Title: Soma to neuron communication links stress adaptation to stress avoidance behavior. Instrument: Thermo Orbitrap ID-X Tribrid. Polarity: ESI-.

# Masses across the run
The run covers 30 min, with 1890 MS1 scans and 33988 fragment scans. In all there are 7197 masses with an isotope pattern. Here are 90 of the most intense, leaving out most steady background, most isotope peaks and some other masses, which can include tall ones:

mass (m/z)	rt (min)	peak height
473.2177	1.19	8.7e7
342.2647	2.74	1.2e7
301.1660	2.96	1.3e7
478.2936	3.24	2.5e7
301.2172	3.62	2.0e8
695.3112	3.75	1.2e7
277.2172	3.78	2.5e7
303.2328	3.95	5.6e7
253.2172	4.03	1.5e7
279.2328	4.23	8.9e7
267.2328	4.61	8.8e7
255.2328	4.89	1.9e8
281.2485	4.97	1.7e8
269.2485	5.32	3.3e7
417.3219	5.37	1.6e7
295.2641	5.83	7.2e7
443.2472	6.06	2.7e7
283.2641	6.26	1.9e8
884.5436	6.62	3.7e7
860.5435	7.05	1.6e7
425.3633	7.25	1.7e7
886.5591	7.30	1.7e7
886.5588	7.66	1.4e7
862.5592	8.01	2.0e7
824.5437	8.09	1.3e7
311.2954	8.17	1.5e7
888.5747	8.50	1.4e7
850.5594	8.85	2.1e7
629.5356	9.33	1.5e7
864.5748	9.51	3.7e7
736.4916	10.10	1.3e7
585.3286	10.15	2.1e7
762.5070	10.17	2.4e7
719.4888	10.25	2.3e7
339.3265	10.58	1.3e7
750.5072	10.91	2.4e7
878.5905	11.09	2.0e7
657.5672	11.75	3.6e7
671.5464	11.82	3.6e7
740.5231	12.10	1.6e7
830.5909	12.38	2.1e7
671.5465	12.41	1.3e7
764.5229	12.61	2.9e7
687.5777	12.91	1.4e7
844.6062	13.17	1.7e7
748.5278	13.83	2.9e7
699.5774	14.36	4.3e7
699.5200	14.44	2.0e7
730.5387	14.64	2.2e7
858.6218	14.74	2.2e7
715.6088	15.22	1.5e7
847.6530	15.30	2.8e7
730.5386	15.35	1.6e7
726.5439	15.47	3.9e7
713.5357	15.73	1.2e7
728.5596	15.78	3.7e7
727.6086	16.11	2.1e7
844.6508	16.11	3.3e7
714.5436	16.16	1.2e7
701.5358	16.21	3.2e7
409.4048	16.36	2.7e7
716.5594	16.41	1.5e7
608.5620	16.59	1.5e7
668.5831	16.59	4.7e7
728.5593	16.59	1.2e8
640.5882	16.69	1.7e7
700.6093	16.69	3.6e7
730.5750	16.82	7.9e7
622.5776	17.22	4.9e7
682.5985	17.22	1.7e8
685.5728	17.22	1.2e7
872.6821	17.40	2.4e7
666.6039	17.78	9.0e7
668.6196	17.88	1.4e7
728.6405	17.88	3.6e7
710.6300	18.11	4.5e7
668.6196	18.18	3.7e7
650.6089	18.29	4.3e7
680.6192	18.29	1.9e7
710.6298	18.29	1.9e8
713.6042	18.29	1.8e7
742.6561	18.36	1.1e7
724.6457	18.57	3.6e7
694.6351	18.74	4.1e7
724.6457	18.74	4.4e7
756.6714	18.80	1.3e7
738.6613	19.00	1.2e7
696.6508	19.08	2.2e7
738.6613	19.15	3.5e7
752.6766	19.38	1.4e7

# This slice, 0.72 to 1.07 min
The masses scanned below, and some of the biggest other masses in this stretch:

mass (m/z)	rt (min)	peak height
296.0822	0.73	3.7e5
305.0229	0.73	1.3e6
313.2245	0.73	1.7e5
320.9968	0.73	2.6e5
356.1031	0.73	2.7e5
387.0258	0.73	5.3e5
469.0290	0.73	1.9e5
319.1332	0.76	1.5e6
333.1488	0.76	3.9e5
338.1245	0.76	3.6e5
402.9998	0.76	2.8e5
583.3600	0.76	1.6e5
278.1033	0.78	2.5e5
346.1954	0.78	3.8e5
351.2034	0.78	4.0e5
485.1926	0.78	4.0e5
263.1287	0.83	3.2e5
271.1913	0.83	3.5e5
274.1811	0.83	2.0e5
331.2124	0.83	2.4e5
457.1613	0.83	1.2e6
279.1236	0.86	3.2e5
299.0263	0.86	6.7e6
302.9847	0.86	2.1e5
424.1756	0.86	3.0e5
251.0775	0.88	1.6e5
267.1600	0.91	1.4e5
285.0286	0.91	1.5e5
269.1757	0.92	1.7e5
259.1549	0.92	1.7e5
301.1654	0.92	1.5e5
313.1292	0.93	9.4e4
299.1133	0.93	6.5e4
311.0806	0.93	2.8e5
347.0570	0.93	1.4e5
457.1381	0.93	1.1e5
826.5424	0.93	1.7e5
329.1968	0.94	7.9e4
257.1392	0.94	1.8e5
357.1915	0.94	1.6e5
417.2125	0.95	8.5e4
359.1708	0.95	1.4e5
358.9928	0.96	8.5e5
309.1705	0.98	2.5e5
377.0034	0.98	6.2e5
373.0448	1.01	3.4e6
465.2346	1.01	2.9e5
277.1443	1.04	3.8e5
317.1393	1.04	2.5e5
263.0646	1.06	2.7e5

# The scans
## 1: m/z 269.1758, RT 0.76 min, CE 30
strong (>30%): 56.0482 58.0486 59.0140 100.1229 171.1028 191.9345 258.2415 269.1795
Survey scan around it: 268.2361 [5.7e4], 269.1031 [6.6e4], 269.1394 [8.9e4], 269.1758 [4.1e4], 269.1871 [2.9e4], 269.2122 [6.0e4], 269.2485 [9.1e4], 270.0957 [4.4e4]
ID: Best ion formula, uncertain: C15H25O4-. The spectrum may be mixed.

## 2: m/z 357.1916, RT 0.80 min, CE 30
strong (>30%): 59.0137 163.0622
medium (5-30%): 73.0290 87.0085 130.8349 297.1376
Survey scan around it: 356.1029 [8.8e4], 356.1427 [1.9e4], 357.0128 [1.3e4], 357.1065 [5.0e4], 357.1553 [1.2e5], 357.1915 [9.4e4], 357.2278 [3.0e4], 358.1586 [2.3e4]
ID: Ion formula C18H29O7-; adduct and structure open. A better scan would help confirm this. The spectrum may be mixed.
Annotated peaks:
59.0137 = C2H3O2-
73.0290 = C3H5O2-
87.0085 = C3H3O3-

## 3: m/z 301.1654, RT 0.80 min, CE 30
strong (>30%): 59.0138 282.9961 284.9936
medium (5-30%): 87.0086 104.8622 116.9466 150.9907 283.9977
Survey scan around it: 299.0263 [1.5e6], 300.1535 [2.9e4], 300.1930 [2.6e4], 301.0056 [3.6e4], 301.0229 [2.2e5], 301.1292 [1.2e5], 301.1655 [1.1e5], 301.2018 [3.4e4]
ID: Best ion formula, uncertain: C15H25O6-. The spectrum may be mixed.

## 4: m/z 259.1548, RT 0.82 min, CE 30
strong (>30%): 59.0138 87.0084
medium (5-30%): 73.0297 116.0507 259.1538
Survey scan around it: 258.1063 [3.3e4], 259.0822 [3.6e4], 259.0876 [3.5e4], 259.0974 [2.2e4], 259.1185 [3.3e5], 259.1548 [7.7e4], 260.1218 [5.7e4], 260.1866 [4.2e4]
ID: Ion C13H23O5-, likely [M+HCOO]- of C12H22O3; structure open. The spectrum may be mixed.
Annotated peaks:
59.0138 = C2H3O2-
73.0297 = C3H5O2-
87.0084 = C3H3O3-
259.1538 = C13H23O5- (precursor)

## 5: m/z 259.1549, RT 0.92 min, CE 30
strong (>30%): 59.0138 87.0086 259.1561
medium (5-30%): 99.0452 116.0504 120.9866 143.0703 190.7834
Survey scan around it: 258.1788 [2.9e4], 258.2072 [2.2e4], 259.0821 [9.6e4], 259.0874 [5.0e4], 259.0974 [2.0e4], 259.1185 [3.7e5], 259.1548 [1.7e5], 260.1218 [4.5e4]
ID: Ion formula C13H23O5-; adduct and structure open.
Annotated peaks:
59.0138 = C2H3O2-
87.0086 = C3H3O3-
99.0452 = C5H7O2-
259.1561 = C13H23O5- (precursor)

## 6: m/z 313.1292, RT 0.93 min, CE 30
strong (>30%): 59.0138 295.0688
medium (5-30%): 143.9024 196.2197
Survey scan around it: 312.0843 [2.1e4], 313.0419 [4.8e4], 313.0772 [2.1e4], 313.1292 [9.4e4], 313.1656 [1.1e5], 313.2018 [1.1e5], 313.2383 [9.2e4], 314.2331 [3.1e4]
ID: Ion formula C15H21O7-; adduct and structure open. Another ion of the same compound would help confirm this.
Annotated peaks:
59.0138 = C2H3O2-

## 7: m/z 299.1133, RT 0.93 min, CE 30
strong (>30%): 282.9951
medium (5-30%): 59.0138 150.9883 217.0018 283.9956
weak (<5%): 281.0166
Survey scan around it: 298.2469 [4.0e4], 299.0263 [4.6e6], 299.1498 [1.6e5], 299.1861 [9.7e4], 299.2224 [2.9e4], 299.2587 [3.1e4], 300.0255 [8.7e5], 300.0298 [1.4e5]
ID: Best ion formula, uncertain: C14H19O7-. Another ion of the same compound would help confirm this. The spectrum may be mixed.

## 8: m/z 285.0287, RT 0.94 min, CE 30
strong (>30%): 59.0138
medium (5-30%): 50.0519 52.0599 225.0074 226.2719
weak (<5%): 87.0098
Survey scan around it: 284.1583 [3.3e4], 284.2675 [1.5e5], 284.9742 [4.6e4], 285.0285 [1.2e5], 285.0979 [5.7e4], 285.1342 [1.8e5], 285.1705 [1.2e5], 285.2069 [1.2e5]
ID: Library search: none. Formula: undetermined. The spectrum may be mixed.

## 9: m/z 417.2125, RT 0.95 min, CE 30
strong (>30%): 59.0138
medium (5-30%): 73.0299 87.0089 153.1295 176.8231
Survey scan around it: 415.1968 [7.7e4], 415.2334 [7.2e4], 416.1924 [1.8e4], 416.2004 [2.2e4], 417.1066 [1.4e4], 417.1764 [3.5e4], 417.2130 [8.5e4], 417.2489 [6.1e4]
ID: Ion formula C20H33O9-; adduct and structure open.
Annotated peaks:
59.0138 = C2H3O2-
73.0299 = C3H5O2-
87.0089 = C3H3O3-

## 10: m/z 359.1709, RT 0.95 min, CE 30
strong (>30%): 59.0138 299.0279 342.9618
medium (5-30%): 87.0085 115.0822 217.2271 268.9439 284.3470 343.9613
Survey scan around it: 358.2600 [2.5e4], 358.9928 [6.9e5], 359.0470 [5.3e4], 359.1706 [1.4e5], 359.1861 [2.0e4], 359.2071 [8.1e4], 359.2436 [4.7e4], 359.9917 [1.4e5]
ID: Ion formula C17H27O8-; adduct and structure open. A better scan would help confirm this. The spectrum may be mixed.

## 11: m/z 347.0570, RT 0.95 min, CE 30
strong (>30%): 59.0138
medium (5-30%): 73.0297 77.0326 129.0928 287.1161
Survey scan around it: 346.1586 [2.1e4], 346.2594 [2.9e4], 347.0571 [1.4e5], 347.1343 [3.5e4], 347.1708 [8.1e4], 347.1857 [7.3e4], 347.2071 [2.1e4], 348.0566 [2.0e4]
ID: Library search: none. Formula: undetermined. The spectrum may be mixed.

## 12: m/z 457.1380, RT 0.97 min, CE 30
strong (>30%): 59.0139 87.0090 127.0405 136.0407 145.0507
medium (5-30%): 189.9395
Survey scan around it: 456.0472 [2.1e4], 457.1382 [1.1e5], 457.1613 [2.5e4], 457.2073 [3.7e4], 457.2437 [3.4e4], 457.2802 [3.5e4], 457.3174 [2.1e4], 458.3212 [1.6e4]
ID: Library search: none. Formula: undetermined. The spectrum may be mixed.

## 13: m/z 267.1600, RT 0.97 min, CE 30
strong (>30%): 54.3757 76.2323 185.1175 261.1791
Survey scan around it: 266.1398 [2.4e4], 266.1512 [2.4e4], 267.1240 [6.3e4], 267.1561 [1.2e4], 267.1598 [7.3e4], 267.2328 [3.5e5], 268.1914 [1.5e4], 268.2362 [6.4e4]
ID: Ion formula C15H23O4-; adduct and structure open. A better scan would help confirm this. The spectrum may be mixed.

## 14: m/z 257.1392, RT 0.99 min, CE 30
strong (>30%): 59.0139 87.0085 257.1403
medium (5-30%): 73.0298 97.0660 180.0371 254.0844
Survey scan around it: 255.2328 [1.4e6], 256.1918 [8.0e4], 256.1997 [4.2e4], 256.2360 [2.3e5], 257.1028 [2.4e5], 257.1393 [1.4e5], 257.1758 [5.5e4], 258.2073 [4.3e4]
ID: Ion formula C13H21O5-; adduct and structure open.
Annotated peaks:
59.0139 = C2H3O2-
73.0298 = C3H5O2-
87.0085 = C3H3O3-
97.0660 = C6H9O-
257.1403 = C13H21O5- (precursor)

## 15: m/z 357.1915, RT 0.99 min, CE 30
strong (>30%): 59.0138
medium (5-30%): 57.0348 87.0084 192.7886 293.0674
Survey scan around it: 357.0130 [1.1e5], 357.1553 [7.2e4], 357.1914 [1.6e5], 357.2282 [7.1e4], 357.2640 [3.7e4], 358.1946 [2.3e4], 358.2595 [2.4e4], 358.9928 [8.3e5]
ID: Best ion formula, uncertain: C18H29O7-. The spectrum may be mixed.
Annotated peaks:
57.0348 = C3H5O-
59.0138 = C2H3O2-
87.0084 = C3H3O3-

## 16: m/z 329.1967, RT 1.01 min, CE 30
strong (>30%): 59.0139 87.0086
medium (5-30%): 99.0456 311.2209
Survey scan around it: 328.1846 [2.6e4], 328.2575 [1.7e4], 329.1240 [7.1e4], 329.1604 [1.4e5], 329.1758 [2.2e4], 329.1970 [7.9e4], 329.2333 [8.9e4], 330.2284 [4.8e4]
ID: Best ion formula, uncertain: C17H29O6-. The spectrum may be mixed.
Annotated peaks:
59.0139 = C2H3O2-
87.0086 = C3H3O3-
99.0456 = C5H7O2-

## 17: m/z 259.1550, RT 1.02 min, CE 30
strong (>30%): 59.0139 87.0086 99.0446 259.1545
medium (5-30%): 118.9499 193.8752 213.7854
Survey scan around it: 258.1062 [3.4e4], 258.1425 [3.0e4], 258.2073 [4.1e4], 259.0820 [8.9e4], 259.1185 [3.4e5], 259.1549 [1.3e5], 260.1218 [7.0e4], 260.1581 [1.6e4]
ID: Ion formula C13H23O5-; adduct and structure open.
Annotated peaks:
59.0139 = C2H3O2-
87.0086 = C3H3O3-
99.0446 = C5H7O2-
259.1545 = C13H23O5- (precursor)

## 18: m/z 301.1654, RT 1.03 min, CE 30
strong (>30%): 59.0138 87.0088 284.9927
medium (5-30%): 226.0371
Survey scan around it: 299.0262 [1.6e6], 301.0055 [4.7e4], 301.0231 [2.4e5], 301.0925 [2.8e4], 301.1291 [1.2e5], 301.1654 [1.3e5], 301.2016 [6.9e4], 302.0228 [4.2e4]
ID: Ion formula C15H25O6-; adduct and structure open.
Annotated peaks:
59.0138 = C2H3O2-
87.0088 = C3H3O3-

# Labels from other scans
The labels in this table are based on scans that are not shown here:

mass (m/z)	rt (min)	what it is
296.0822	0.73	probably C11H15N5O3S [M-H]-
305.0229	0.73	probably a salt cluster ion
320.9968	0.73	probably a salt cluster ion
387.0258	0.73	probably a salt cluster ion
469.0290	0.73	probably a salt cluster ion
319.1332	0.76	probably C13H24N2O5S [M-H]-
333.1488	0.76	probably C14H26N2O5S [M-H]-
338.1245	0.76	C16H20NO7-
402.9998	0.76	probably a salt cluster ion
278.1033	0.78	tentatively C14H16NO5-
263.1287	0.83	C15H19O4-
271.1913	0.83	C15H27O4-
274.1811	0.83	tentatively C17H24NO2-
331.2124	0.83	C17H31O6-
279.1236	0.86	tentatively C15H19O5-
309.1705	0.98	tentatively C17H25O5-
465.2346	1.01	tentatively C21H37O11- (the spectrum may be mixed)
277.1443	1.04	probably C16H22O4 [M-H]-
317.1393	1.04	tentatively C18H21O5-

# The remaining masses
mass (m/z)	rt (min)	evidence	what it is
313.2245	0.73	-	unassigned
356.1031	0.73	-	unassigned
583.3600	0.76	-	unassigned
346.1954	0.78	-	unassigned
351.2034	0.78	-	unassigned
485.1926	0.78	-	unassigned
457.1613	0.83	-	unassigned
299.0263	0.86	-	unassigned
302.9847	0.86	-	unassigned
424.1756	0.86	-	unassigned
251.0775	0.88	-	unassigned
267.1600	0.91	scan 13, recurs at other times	probably C15H23O4- (the spectrum may be mixed) (perhaps background, or a peak's tail)
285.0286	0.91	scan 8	unassigned
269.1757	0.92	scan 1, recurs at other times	tentatively C15H25O4- (the spectrum may be mixed) (perhaps background, or a peak's tail)
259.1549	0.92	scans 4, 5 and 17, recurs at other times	probably C12H22O3 [M+HCOO]- (the spectrum may be mixed) (perhaps background, or a peak's tail)
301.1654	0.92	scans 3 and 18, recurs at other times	tentatively C15H25O6- (the spectrum may be mixed) (perhaps background, or a peak's tail)
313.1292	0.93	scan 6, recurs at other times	probably C15H21O7- (perhaps background, or a peak's tail)
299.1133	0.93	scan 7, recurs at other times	tentatively C14H19O7- (the spectrum may be mixed) (perhaps background, or a peak's tail)
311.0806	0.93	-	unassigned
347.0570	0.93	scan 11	unassigned
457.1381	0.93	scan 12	unassigned
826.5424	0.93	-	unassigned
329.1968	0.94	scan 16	tentatively C17H29O6- (the spectrum may be mixed)
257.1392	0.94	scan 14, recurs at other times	C13H21O5- (perhaps background, or a peak's tail)
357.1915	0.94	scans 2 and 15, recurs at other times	probably C18H29O7- (the spectrum may be mixed) (perhaps background, or a peak's tail)
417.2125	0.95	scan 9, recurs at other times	C20H33O9- (perhaps background, or a peak's tail)
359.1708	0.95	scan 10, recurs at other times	probably C17H27O8- (the spectrum may be mixed) (perhaps background, or a peak's tail)
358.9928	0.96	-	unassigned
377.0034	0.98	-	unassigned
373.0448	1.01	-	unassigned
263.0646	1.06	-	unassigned